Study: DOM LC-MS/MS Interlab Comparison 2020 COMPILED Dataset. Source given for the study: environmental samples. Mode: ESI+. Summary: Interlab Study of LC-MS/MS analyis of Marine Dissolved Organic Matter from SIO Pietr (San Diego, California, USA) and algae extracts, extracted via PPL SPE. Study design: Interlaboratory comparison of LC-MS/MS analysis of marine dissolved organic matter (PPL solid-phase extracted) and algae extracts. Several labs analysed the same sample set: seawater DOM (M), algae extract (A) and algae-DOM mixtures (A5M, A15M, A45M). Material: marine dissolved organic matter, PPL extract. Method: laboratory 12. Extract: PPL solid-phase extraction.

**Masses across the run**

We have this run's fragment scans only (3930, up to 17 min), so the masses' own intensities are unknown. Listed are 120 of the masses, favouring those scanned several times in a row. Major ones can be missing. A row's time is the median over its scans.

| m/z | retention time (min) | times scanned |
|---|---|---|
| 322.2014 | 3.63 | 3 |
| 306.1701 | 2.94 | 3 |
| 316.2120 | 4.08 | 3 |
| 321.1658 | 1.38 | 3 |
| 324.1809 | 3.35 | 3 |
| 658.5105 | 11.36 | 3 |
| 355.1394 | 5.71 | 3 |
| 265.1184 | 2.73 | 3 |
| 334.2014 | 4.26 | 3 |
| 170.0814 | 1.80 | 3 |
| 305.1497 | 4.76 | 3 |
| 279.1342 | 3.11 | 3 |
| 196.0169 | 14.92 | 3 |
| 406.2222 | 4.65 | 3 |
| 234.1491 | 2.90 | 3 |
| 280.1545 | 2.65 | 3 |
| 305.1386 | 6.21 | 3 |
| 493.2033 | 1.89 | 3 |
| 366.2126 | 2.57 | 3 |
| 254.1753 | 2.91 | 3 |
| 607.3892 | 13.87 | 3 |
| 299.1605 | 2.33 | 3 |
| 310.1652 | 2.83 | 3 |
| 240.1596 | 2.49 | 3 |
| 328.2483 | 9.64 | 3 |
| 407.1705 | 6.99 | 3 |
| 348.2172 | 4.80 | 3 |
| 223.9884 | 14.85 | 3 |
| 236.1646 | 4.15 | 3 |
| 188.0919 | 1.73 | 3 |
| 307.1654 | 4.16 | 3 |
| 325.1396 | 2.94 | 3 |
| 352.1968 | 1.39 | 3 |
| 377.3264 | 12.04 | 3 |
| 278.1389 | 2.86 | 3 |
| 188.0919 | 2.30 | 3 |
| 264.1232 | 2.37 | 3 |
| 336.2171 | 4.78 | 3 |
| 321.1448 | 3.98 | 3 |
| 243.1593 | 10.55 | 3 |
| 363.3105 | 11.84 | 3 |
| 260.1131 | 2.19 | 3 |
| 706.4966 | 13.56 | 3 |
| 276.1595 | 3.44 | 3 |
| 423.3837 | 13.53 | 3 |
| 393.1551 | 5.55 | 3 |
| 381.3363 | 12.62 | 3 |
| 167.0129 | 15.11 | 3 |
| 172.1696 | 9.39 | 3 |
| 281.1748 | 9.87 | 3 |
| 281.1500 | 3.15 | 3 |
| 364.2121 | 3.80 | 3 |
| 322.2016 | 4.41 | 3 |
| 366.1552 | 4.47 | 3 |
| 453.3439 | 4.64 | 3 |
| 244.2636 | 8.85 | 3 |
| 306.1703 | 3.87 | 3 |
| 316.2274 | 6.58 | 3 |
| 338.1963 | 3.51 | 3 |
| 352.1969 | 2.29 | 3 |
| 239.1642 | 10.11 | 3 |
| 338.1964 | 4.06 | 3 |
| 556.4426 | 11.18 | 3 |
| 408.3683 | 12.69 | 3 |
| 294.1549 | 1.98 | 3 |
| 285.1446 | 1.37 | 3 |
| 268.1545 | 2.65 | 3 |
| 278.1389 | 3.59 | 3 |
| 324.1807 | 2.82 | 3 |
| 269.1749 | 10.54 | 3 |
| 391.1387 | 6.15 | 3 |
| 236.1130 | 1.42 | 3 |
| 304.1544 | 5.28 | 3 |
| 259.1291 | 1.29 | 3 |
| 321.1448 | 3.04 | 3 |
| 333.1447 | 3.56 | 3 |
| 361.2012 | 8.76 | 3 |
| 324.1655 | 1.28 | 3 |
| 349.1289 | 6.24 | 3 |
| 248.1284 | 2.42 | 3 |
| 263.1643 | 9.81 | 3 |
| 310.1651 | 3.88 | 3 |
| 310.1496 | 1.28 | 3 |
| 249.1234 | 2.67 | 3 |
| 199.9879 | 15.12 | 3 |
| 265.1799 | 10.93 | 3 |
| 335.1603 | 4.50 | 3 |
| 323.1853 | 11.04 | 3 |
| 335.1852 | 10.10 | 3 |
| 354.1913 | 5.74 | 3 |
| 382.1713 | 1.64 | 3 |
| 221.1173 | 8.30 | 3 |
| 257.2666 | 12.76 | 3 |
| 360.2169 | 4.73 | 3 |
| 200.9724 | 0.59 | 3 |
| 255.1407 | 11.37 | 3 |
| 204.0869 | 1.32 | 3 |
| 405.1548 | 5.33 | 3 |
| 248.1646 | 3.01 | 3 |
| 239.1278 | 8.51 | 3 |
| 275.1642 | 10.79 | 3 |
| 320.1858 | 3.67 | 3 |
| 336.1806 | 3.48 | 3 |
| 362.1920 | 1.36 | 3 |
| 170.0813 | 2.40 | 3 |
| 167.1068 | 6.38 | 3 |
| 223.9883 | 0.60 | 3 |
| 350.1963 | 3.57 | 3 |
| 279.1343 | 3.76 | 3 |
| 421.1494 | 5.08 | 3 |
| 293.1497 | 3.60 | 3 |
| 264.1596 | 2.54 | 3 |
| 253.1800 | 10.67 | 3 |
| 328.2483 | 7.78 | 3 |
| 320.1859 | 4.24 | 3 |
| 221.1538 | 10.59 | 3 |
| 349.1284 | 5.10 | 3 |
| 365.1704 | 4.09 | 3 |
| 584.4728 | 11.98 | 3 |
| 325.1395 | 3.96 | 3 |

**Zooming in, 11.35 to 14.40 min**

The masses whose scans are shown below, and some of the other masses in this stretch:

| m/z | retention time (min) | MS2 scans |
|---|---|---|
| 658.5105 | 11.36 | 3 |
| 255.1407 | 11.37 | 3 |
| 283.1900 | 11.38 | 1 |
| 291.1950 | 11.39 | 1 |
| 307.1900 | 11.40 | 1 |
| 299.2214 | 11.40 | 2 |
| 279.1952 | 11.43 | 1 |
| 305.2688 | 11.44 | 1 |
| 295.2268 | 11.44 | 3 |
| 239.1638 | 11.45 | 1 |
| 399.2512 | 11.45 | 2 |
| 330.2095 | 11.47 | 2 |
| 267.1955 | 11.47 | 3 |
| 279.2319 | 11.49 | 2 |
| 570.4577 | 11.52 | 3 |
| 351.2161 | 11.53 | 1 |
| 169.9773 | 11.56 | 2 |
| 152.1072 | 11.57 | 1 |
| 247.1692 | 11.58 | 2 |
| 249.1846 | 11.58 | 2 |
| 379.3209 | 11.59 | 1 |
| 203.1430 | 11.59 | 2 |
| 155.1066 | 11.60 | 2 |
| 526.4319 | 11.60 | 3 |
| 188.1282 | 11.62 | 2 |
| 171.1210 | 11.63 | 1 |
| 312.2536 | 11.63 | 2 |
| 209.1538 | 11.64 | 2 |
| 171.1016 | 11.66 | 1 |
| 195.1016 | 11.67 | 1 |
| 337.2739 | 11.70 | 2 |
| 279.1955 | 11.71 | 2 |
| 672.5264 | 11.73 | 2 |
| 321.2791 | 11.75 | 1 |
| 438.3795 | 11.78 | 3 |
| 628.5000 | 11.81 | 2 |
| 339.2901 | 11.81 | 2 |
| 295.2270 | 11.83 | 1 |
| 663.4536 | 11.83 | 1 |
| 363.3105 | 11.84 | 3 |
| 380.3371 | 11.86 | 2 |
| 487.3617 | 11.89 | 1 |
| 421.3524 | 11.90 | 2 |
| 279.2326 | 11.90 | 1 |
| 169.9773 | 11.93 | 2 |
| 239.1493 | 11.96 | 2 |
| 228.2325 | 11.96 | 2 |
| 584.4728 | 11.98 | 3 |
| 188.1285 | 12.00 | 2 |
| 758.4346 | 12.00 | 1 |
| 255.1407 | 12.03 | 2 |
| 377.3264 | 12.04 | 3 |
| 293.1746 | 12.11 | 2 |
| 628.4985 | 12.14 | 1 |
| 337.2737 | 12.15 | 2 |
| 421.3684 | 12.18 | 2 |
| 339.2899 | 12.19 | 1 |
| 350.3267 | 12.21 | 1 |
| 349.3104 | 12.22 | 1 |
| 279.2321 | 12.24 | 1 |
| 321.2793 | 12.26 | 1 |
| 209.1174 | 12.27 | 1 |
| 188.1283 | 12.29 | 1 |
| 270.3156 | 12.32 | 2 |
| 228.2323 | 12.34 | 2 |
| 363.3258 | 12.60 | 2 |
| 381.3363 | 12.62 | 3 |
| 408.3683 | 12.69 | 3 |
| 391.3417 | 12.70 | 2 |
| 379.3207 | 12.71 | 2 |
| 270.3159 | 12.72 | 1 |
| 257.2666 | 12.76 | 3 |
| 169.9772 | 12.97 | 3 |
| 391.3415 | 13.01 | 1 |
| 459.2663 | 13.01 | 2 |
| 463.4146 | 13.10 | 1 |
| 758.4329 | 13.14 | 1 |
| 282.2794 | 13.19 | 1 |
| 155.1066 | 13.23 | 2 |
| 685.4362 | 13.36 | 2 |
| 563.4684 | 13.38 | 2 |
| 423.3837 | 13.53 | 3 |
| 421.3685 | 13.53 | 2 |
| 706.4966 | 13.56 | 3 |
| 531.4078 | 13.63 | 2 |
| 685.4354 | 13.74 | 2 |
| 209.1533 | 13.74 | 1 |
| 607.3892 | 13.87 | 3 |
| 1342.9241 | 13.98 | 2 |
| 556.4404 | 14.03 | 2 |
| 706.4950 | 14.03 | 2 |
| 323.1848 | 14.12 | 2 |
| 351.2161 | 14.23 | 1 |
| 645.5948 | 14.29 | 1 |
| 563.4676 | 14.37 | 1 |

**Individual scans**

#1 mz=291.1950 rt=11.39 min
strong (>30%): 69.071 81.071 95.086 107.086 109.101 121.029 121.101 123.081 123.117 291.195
Composition C18H27O3+; not identified further.
Peak assignments: 291.195 C18H27O3+ precursor; 123.117 C9H15+ loss of C9H12O3; 121.029 C7H5O2+ loss of C11H22O; 109.101 C8H13+ loss of C10H14O3; 107.086 C8H11+ loss of C10H16O3; 95.086 C7H11+ loss of C11H16O3; 81.071 C6H9+; 69.071 C5H9+

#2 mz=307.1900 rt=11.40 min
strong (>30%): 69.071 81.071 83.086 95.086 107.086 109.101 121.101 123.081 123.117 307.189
Composition C18H27O4+; not identified further.
Peak assignments: 307.189 C18H27O4+ precursor; 123.117 C9H15+ loss of C9H12O4; 109.101 C8H13+ loss of C10H14O4; 107.086 C8H11+; 95.086 C7H11+; 83.086 C6H11+; 81.071 C6H9+; 69.071 C5H9+

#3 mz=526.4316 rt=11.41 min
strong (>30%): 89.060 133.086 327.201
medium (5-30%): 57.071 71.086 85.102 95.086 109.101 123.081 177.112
C27H60NO8+; most likely C27H56O8 as [M+NH4]+. No structure assigned. Likely class: Organooxygen compounds.
Peak assignments: 109.101 C8H13+; 95.086 C7H11+; 85.102 C6H13+; 71.086 C5H11+; 57.071 C4H9+
Candidates for C27H56O8 [M+NH4]+, with the chance of each: 19% CCCCCCCCCCCCCOCCOCCOCCOCCOCCOCCOCCO; 10% CCCCCCCCCCCC(C)OCCOCCOCCOCCOCCOCCOCCO (in silico); 71% none of these

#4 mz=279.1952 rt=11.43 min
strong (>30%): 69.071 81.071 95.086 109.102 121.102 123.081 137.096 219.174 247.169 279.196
Composition C17H27O3+; not identified further.
Peak assignments: 279.196 C17H27O3+ precursor; 247.169 C16H23O2+ loss of CH4O; 219.174 C15H23O+ loss of C2H4O2; 137.096 C9H13O+ loss of C8H14O2; 109.102 C8H13+ loss of C9H14O3; 95.086 C7H11+ loss of C10H16O3; 81.071 C6H9+ loss of C11H18O3; 69.071 C5H9+

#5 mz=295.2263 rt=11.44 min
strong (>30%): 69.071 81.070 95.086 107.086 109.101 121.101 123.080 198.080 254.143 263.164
Composition C18H31O3+; not identified further.
Peak assignments: 109.101 C8H13+ loss of C10H18O3; 107.086 C8H11+ loss of C10H20O3; 95.086 C7H11+; 81.070 C6H9+; 69.071 C5H9+

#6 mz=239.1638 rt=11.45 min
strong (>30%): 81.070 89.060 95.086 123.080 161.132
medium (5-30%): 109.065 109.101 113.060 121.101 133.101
C14H23O3+; most likely C14H22O3 as [M+H]+. No structure assigned.
Peak assignments: 161.132 C12H17+ loss of C2H6O3; 113.060 C6H9O2+ loss of C8H14O; 109.101 C8H13+ loss of C6H10O3; 109.065 C7H9O+ loss of C7H14O2; 95.086 C7H11+ loss of C7H12O3; 81.070 C6H9+ loss of C8H14O3

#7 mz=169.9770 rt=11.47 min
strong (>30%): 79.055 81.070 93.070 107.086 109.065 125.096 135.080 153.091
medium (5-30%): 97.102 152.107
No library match. No confident formula.

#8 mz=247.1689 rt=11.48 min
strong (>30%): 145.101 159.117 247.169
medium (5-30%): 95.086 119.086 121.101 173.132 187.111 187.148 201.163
Composition C16H23O2+; not identified further.
Peak assignments: 247.169 C16H23O2+ precursor; 187.111 C13H15O+ loss of C3H8O; 173.132 C13H17+ loss of C3H6O2; 159.117 C12H15+ loss of C4H8O2; 145.101 C11H13+ loss of C5H10O2; 119.086 C9H11+ loss of C7H12O2; 95.086 C7H11+ loss of C9H12O2

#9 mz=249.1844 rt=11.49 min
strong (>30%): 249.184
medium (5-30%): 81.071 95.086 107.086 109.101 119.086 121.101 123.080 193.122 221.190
Composition C16H25O2+; not identified further.
Peak assignments: 249.184 C16H25O2+ precursor; 193.122 C12H17O2+ loss of C4H8; 119.086 C9H11+ loss of C7H14O2; 109.101 C8H13+ loss of C8H12O2; 107.086 C8H11+ loss of C8H14O2; 95.086 C7H11+ loss of C9H14O2; 81.071 C6H9+ loss of C10H16O2

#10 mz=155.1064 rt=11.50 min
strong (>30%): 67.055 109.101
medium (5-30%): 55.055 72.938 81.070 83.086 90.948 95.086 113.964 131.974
C9H15O2+; most likely C9H14O2 as [M+H]+. No structure assigned.
Peak assignments: 109.101 C8H13+ loss of CH2O2; 95.086 C7H11+ loss of C2H4O2; 83.086 C6H11+ loss of C3H4O2; 81.070 C6H9+ loss of C3H6O2; 67.055 C5H7+ loss of C4H8O2; 55.055 C4H7+ loss of C5H8O2

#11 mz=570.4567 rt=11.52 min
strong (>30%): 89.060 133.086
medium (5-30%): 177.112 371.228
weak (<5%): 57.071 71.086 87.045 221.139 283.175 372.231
C29H64NO9+; most likely C29H60O9 as [M+NH4]+. No structure assigned. Likely class: Organooxygen compounds.
Peak assignments: 371.228 C16H35O9+ loss of C13H29N; 177.112 C8H17O4+; 89.060 C4H9O2+
Candidates for C29H60O9 [M+NH4]+, with the chance of each: 26% CCCCCCCCCCCC(C)OCCOCCOCCOCCOCCOCCOCCOCCO; 14% CCCCCCCCCCCCCOCCOCCOCCOCCOCCOCCOCCOCCO; 4% CCCCCCCCCCC(CC)OCCOCCOCCOCCOCCOCCOCCOCCO (in silico); 3% CCCCCCC(CCCCCC)OCCOCCOCCOCCOCCOCCOCCOCCO (in silico); 53% none of these

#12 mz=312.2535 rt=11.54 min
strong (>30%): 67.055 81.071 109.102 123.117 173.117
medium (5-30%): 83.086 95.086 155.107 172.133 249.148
Composition C18H34NO3+; not identified further.
Peak assignments: 173.117 C9H17O3+ loss of C9H17N; 172.133 C9H18NO2+ loss of C9H16O; 155.107 C9H15O2+ loss of C9H19NO; 123.117 C9H15+ loss of C9H19NO3; 109.102 C8H13+; 95.086 C7H11+; 83.086 C6H11+; 81.071 C6H9+; 67.055 C5H7+

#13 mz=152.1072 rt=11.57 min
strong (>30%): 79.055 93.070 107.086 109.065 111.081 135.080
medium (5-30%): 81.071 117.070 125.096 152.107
Composition C9H14NO+; not identified further.
Peak assignments: 152.107 C9H14NO+ precursor; 135.080 C9H11O+ loss of NH3; 125.096 C8H13O+ loss of HCN; 117.070 C9H9+ loss of H2O + NH3; 111.081 C7H11O+ loss of C2H3N; 109.065 C7H9O+ loss of C2H5N; 107.086 C8H11+ loss of CH3NO; 93.070 C7H9+ loss of C2H5NO; 81.071 C6H9+ loss of C3H5NO; 79.055 C6H7+ loss of C3H7NO

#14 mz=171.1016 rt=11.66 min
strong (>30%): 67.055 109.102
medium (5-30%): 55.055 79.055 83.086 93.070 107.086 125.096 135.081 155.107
Composition C9H15O3+; not identified further.
Peak assignments: 135.081 C9H11O+ loss of 2 H2O; 125.096 C8H13O+ loss of CH2O2; 109.102 C8H13+ loss of CH2O3; 107.086 C8H11+ loss of CH2O2 + H2O; 93.070 C7H9+ loss of C2H6O3; 83.086 C6H11+ loss of C3H4O3; 79.055 C6H7+ loss of C3H8O3; 67.055 C5H7+ loss of C4H8O3; 55.055 C4H7+ loss of C5H8O3

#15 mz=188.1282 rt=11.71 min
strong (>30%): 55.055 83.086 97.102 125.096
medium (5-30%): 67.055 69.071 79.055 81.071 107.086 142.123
C9H18NO3+; most likely C9H17NO3 as [M+H]+. No structure assigned. Likely class: Fatty Acyls.
Peak assignments: 142.123 C8H16NO+ loss of CH2O2; 125.096 C8H13O+ loss of CH5NO2; 107.086 C8H11+; 97.102 C7H13+ loss of C2H5NO3; 83.086 C6H11+ loss of C3H7NO3; 81.071 C6H9+ loss of C3H9NO3; 79.055 C6H7+; 69.071 C5H9+ loss of C4H9NO3; 67.055 C5H7+ loss of C4H11NO3; 55.055 C4H7+ loss of C5H11NO3

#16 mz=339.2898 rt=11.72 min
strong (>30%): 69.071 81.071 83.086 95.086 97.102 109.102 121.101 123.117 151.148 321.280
Composition C21H39O3+; not identified further.
Peak assignments: 321.280 C21H37O2+ loss of H2O; 151.148 C11H19+ loss of C10H20O3; 123.117 C9H15+; 109.102 C8H13+; 97.102 C7H13+; 95.086 C7H11+; 83.086 C6H11+; 81.071 C6H9+; 69.071 C5H9+

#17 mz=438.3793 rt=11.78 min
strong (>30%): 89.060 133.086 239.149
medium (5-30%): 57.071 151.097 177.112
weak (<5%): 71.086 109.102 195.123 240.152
C23H52NO6+; most likely C23H48O6 as [M+NH4]+. No structure assigned. Likely class: Organooxygen compounds.
Peak assignments: 239.149 C10H23O6+ loss of C13H29N; 151.097 C6H15O4+; 109.102 C8H13+; 71.086 C5H11+; 57.071 C4H9+
Candidates for C23H48O6 [M+NH4]+, with the chance of each: 22% 2-[2-[2-[2-(2-tridecoxyethoxy)ethoxy]ethoxy]ethoxy]ethanol, CCCCCCCCCCCCCOCCOCCOCCOCCOCCO; 5% CCCCCCCCCCCC(C)OCCOCCOCCOCCOCCO (in silico); 73% none of these

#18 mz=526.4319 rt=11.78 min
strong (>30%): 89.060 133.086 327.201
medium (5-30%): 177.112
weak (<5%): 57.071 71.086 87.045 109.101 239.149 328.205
C27H60NO8+; most likely C27H56O8 as [M+NH4]+. No structure assigned. Likely class: Organooxygen compounds.
Peak assignments: 327.201 C14H31O8+ loss of C13H29N; 57.071 C4H9+
Candidates for C27H56O8 [M+NH4]+, with the chance of each: 19% CCCCCCCCCCCCCOCCOCCOCCOCCOCCOCCOCCO; 10% CCCCCCCCCCCC(C)OCCOCCOCCOCCOCCOCCOCCO (in silico); 71% none of these

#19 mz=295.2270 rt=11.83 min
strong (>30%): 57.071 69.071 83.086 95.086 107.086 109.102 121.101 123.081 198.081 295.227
Composition C18H31O3+; not identified further.
Peak assignments: 295.227 C18H31O3+ precursor; 109.102 C8H13+ loss of C10H18O3; 107.086 C8H11+ loss of C10H20O3; 95.086 C7H11+; 83.086 C6H11+; 69.071 C5H9+; 57.071 C4H9+

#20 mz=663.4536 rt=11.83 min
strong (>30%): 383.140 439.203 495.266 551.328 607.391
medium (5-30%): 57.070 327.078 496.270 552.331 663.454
Putatively Tris(2,4-di-tert-butylphenyl)phosphate (C42H63O4P, [M+H]+): CC(C)(C)c1ccc(OP(=O)(Oc2ccc(C(C)(C)C)cc2C(C)(C)C)Oc2ccc(C(C)(C)C)cc2C(C)(C)C)c(C(C)(C)C)c1. Belongs to Organic acids and derivatives / Organic phosphoric acids and derivatives.
Peak assignments: 663.454 C42H64O4P+ precursor; 607.391 C38H56O4P+ loss of C4H8; 551.328 C34H48O4P+ loss of C8H16; 495.266 C30H40O4P+ loss of C12H24; 439.203 C26H32O4P+

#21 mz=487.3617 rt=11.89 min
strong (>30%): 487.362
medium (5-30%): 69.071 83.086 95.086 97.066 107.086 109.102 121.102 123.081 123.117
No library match. No confident formula. Small ions: 123.117 C9H15+, 109.102 C8H13+, 107.086 C8H11+, 97.066 C6H9O+, 95.086 C7H11+, 83.086 C6H11+.

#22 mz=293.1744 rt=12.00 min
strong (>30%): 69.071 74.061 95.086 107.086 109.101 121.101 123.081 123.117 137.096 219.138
C17H25O4+; most likely C17H24O4 as [M+H]+. No structure assigned.
Peak assignments: 137.096 C9H13O+ loss of C8H12O3; 123.117 C9H15+ loss of C8H10O4; 109.101 C8H13+ loss of C9H12O4; 107.086 C8H11+ loss of C9H14O4; 95.086 C7H11+ loss of C10H14O4; 69.071 C5H9+

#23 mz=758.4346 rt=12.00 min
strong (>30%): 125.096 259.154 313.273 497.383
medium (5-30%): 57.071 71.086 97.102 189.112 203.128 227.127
C35H68NO14S+; most likely C35H64O14S as [M+NH4]+. No structure assigned. Likely class: Glycerolipids.
Peak assignments: 497.383 C33H53OS+; 203.128 C10H19O4+; 189.112 C9H17O4+; 125.096 C8H13O+; 97.102 C7H13+; 71.086 C5H11+; 57.071 C4H9+

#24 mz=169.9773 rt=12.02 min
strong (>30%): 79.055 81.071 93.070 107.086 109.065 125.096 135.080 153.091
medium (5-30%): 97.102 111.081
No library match. No confident formula.

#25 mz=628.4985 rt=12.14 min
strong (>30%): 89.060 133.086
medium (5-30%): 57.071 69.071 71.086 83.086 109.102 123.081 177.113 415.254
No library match. No confident formula. Small ions: 109.102 C8H13+, 89.060 C4H9O2+. Possible markers: 89.060 (polyethylene glycol unit).

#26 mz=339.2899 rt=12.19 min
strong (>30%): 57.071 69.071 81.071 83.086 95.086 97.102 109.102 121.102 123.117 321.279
Composition C21H39O3+; not identified further.
Peak assignments: 321.279 C21H37O2+ loss of H2O; 123.117 C9H15+; 109.102 C8H13+; 97.102 C7H13+; 95.086 C7H11+; 83.086 C6H11+; 81.071 C6H9+; 69.071 C5H9+; 57.071 C4H9+

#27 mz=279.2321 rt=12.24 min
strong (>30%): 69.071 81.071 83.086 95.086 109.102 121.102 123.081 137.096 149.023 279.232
Composition C18H31O2+; not identified further. May be an in-source fragment.
Peak assignments: 279.232 C18H31O2+ precursor; 137.096 C9H13O+ loss of C9H18O; 109.102 C8H13+ loss of C10H18O2; 95.086 C7H11+ loss of C11H20O2; 83.086 C6H11+ loss of C12H20O2; 81.071 C6H9+ loss of C12H22O2; 69.071 C5H9+

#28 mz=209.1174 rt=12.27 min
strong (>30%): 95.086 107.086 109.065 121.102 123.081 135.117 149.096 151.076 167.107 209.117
Composition C12H17O3+; not identified further.
Peak assignments: 209.117 C12H17O3+ precursor; 167.107 C10H15O2+ loss of C2H2O; 151.076 C9H11O2+ loss of C3H6O; 149.096 C10H13O+ loss of C2H4O2; 135.117 C10H15+ loss of C2H2O3; 109.065 C7H9O+ loss of C5H8O2; 107.086 C8H11+ loss of C4H6O3; 95.086 C7H11+ loss of C5H6O3

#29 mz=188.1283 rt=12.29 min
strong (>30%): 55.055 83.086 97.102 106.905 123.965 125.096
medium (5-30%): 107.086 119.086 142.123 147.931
Composition C9H18NO3+; not identified further.
Peak assignments: 125.096 C8H13O+ loss of CH5NO2; 107.086 C8H11+; 97.102 C7H13+ loss of C2H5NO3; 83.086 C6H11+ loss of C3H7NO3; 55.055 C4H7+ loss of C5H11NO3

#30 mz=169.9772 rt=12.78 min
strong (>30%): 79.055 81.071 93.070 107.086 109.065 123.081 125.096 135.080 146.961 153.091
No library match. No confident formula.

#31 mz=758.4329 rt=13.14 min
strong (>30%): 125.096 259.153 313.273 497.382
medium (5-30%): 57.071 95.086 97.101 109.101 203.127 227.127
C35H68NO14S+; most likely C35H64O14S as [M+NH4]+. No structure assigned. Likely class: Glycerolipids.
Peak assignments: 497.382 C33H53OS+; 259.153 C17H23S+; 125.096 C8H13O+; 109.101 C8H13+; 97.101 C7H13+; 95.086 C7H11+; 57.071 C4H9+

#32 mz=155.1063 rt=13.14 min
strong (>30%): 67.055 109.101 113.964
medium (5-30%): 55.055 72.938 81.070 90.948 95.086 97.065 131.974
C9H15O2+; most likely C9H14O2 as [M+H]+. No structure assigned.
Peak assignments: 109.101 C8H13+ loss of CH2O2; 97.065 C6H9O+ loss of C3H6O; 95.086 C7H11+ loss of C2H4O2; 81.070 C6H9+ loss of C3H6O2; 67.055 C5H7+ loss of C4H8O2; 55.055 C4H7+ loss of C5H8O2

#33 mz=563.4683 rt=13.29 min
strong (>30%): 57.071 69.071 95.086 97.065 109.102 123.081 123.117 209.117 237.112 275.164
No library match. No confident formula. Small ions: 123.117 C9H15+, 109.102 C8H13+, 97.065 C6H9O+, 95.086 C7H11+.

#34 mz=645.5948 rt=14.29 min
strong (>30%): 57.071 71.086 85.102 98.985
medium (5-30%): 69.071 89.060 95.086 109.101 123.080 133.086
Best ion formula, uncertain: C39H82O4P+.
Peak assignments: 109.101 C8H13+; 98.985 H4O4P+; 95.086 C7H11+; 85.102 C6H13+; 71.086 C5H11+; 69.071 C5H9+; 57.071 C4H9+
Candidates for C39H81O4P [M+H]+, with the chance of each: 45% tritridecyl phosphate, CCCCCCCCCCCCCOP(=O)(OCCCCCCCCCCCCC)OCCCCCCCCCCCCC; 55% none of these

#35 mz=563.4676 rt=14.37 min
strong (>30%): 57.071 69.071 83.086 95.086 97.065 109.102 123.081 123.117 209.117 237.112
Best ion formula, uncertain: C35H63O5+. Another ion of the same compound would help confirm this.
Peak assignments: 237.112 C13H17O4+; 209.117 C12H17O3+; 123.117 C9H15+; 109.102 C8H13+; 97.065 C6H9O+; 95.086 C7H11+; 83.086 C6H11+; 69.071 C5H9+; 57.071 C4H9+

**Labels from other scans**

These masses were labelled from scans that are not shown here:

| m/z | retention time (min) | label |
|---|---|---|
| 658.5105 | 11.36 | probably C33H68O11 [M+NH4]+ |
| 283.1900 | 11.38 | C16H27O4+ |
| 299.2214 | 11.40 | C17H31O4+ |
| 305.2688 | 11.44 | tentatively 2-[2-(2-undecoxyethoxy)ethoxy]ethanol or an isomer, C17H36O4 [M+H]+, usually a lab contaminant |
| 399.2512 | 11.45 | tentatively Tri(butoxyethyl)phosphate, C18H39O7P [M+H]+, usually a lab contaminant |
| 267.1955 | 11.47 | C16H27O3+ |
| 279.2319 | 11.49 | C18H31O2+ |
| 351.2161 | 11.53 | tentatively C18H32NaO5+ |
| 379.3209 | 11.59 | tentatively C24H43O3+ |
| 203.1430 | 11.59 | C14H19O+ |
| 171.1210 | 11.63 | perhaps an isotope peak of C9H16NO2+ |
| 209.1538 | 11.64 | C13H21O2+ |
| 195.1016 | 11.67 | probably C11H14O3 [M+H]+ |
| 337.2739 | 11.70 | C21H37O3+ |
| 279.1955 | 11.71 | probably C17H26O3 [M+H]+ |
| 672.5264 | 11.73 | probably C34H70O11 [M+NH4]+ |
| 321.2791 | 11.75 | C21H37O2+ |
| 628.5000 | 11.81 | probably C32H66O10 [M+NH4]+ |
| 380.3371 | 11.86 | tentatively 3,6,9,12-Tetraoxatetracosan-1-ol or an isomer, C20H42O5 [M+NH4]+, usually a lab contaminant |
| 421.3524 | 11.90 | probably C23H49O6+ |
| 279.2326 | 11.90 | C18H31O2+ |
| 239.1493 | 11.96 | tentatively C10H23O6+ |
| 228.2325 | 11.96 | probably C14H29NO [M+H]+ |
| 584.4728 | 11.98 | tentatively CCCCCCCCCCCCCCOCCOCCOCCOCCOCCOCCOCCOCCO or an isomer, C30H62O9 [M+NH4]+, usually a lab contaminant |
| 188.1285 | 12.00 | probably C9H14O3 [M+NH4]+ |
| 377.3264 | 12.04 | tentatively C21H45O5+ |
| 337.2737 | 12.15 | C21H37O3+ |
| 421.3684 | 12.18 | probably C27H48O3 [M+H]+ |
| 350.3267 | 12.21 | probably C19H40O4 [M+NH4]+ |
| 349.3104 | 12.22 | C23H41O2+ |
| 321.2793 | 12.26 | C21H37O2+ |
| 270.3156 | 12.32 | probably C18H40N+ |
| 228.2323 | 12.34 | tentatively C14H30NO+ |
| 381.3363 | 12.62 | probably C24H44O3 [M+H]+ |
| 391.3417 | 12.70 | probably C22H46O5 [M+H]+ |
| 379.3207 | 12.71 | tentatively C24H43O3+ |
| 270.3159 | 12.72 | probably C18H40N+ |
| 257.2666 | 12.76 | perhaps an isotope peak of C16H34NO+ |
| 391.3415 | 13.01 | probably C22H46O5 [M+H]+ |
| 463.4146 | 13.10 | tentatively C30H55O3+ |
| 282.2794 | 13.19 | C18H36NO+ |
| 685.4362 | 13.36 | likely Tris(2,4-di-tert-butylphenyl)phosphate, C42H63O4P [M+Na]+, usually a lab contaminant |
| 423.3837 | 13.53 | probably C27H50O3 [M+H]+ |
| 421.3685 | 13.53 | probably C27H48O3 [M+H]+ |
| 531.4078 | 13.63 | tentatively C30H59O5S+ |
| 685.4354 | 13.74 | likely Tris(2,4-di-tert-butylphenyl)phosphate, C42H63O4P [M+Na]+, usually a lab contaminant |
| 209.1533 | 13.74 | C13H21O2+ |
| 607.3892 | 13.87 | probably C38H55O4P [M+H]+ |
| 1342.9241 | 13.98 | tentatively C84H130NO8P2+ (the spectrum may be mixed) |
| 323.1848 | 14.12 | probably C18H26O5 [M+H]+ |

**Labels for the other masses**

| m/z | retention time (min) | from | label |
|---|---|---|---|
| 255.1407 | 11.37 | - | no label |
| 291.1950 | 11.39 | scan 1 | C18H27O3+ |
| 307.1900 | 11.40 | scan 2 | C18H27O4+ |
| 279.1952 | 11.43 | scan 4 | C17H27O3+ |
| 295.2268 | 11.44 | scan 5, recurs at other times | C18H31O3+ (perhaps background, or a peak's tail) |
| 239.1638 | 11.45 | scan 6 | probably C14H22O3 [M+H]+ |
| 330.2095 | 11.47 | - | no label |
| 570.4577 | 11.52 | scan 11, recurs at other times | probably C29H60O9 [M+NH4]+ (perhaps background, or a peak's tail) |
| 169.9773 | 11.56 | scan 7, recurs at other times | no label (perhaps background, or a peak's tail) |
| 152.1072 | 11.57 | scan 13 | C9H14NO+ |
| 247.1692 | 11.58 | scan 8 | C16H23O2+ |
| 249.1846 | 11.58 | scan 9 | C16H25O2+ |
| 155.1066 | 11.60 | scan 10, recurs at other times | probably C9H14O2 [M+H]+ (perhaps background, or a peak's tail) |
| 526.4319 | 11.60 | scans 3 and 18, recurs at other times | probably C27H56O8 [M+NH4]+ (perhaps background, or a peak's tail) |
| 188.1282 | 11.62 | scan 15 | probably C9H17NO3 [M+H]+ |
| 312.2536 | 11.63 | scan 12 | C18H34NO3+ |
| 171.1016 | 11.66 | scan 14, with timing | probably [M+H-NH3]+ of the molecule that gives 188.1282 (C9H17NO3) |
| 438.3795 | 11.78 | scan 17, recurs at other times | probably C23H48O6 [M+NH4]+ (perhaps background, or a peak's tail) |
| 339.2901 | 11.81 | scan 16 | C21H39O3+ |
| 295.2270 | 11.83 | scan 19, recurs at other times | C18H31O3+ (perhaps background, or a peak's tail) |
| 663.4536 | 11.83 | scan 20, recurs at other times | putatively Tris(2,4-di-tert-butylphenyl)phosphate, C42H63O4P [M+H]+, usually a lab contaminant (perhaps background, or a peak's tail) |
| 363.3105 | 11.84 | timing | probably [M+H]+ of the molecule that gives 380.3371 (tentatively 3,6,9,12-Tetraoxatetracosan-1-ol or an isomer), usually a lab contaminant |
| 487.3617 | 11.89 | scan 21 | no label |
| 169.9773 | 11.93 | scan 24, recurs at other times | no label (perhaps background, or a peak's tail) |
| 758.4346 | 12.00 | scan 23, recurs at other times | probably C35H64O14S [M+NH4]+ (perhaps background, or a peak's tail) |
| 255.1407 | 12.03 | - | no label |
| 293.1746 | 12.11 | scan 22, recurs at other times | probably C17H24O4 [M+H]+ (perhaps background, or a peak's tail) |
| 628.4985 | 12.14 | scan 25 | no label |
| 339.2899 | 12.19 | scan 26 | C21H39O3+ |
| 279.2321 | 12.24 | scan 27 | C18H31O2+ |
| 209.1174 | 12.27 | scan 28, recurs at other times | C12H17O3+ (perhaps background, or a peak's tail) |
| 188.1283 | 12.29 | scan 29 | C9H18NO3+ |
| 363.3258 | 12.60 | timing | probably [M+H-H2O]+ of the molecule that gives 381.3363 (C24H44O3) |
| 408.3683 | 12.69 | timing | probably [M+NH4]+ of the molecule that gives 391.3417 (C22H46O5) |
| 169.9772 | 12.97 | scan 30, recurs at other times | no label (perhaps background, or a peak's tail) |
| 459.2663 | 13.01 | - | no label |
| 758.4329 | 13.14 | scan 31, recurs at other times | probably C35H64O14S [M+NH4]+ (perhaps background, or a peak's tail) |
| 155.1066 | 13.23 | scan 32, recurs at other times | probably C9H14O2 [M+H]+ (perhaps background, or a peak's tail) |
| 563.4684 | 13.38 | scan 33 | no label |
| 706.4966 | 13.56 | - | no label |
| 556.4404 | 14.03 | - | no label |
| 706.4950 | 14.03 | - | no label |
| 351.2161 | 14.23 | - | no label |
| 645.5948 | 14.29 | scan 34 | tentatively C39H82O4P+ |
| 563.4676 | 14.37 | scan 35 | tentatively C35H63O5+ |

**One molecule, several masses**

- At 11.62 min, 2 masses probably come from one molecule, C9H17NO3: 188.1282 [M+H]+ and 171.1016 [M+H-NH3]+.
- At 11.86 min, 2 masses probably come from one molecule, tentatively 3,6,9,12-Tetraoxatetracosan-1-ol or an isomer (C20H42O5), usually a lab contaminant: 380.3371 [M+NH4]+ and 363.3105 [M+H]+.
- At 12.62 min, 2 masses probably come from one molecule, C24H44O3: 381.3363 [M+H]+ and 363.3258 [M+H-H2O]+.
- At 12.70 min, 2 masses probably come from one molecule, C22H46O5: 391.3417 [M+H]+ and 408.3683 [M+NH4]+.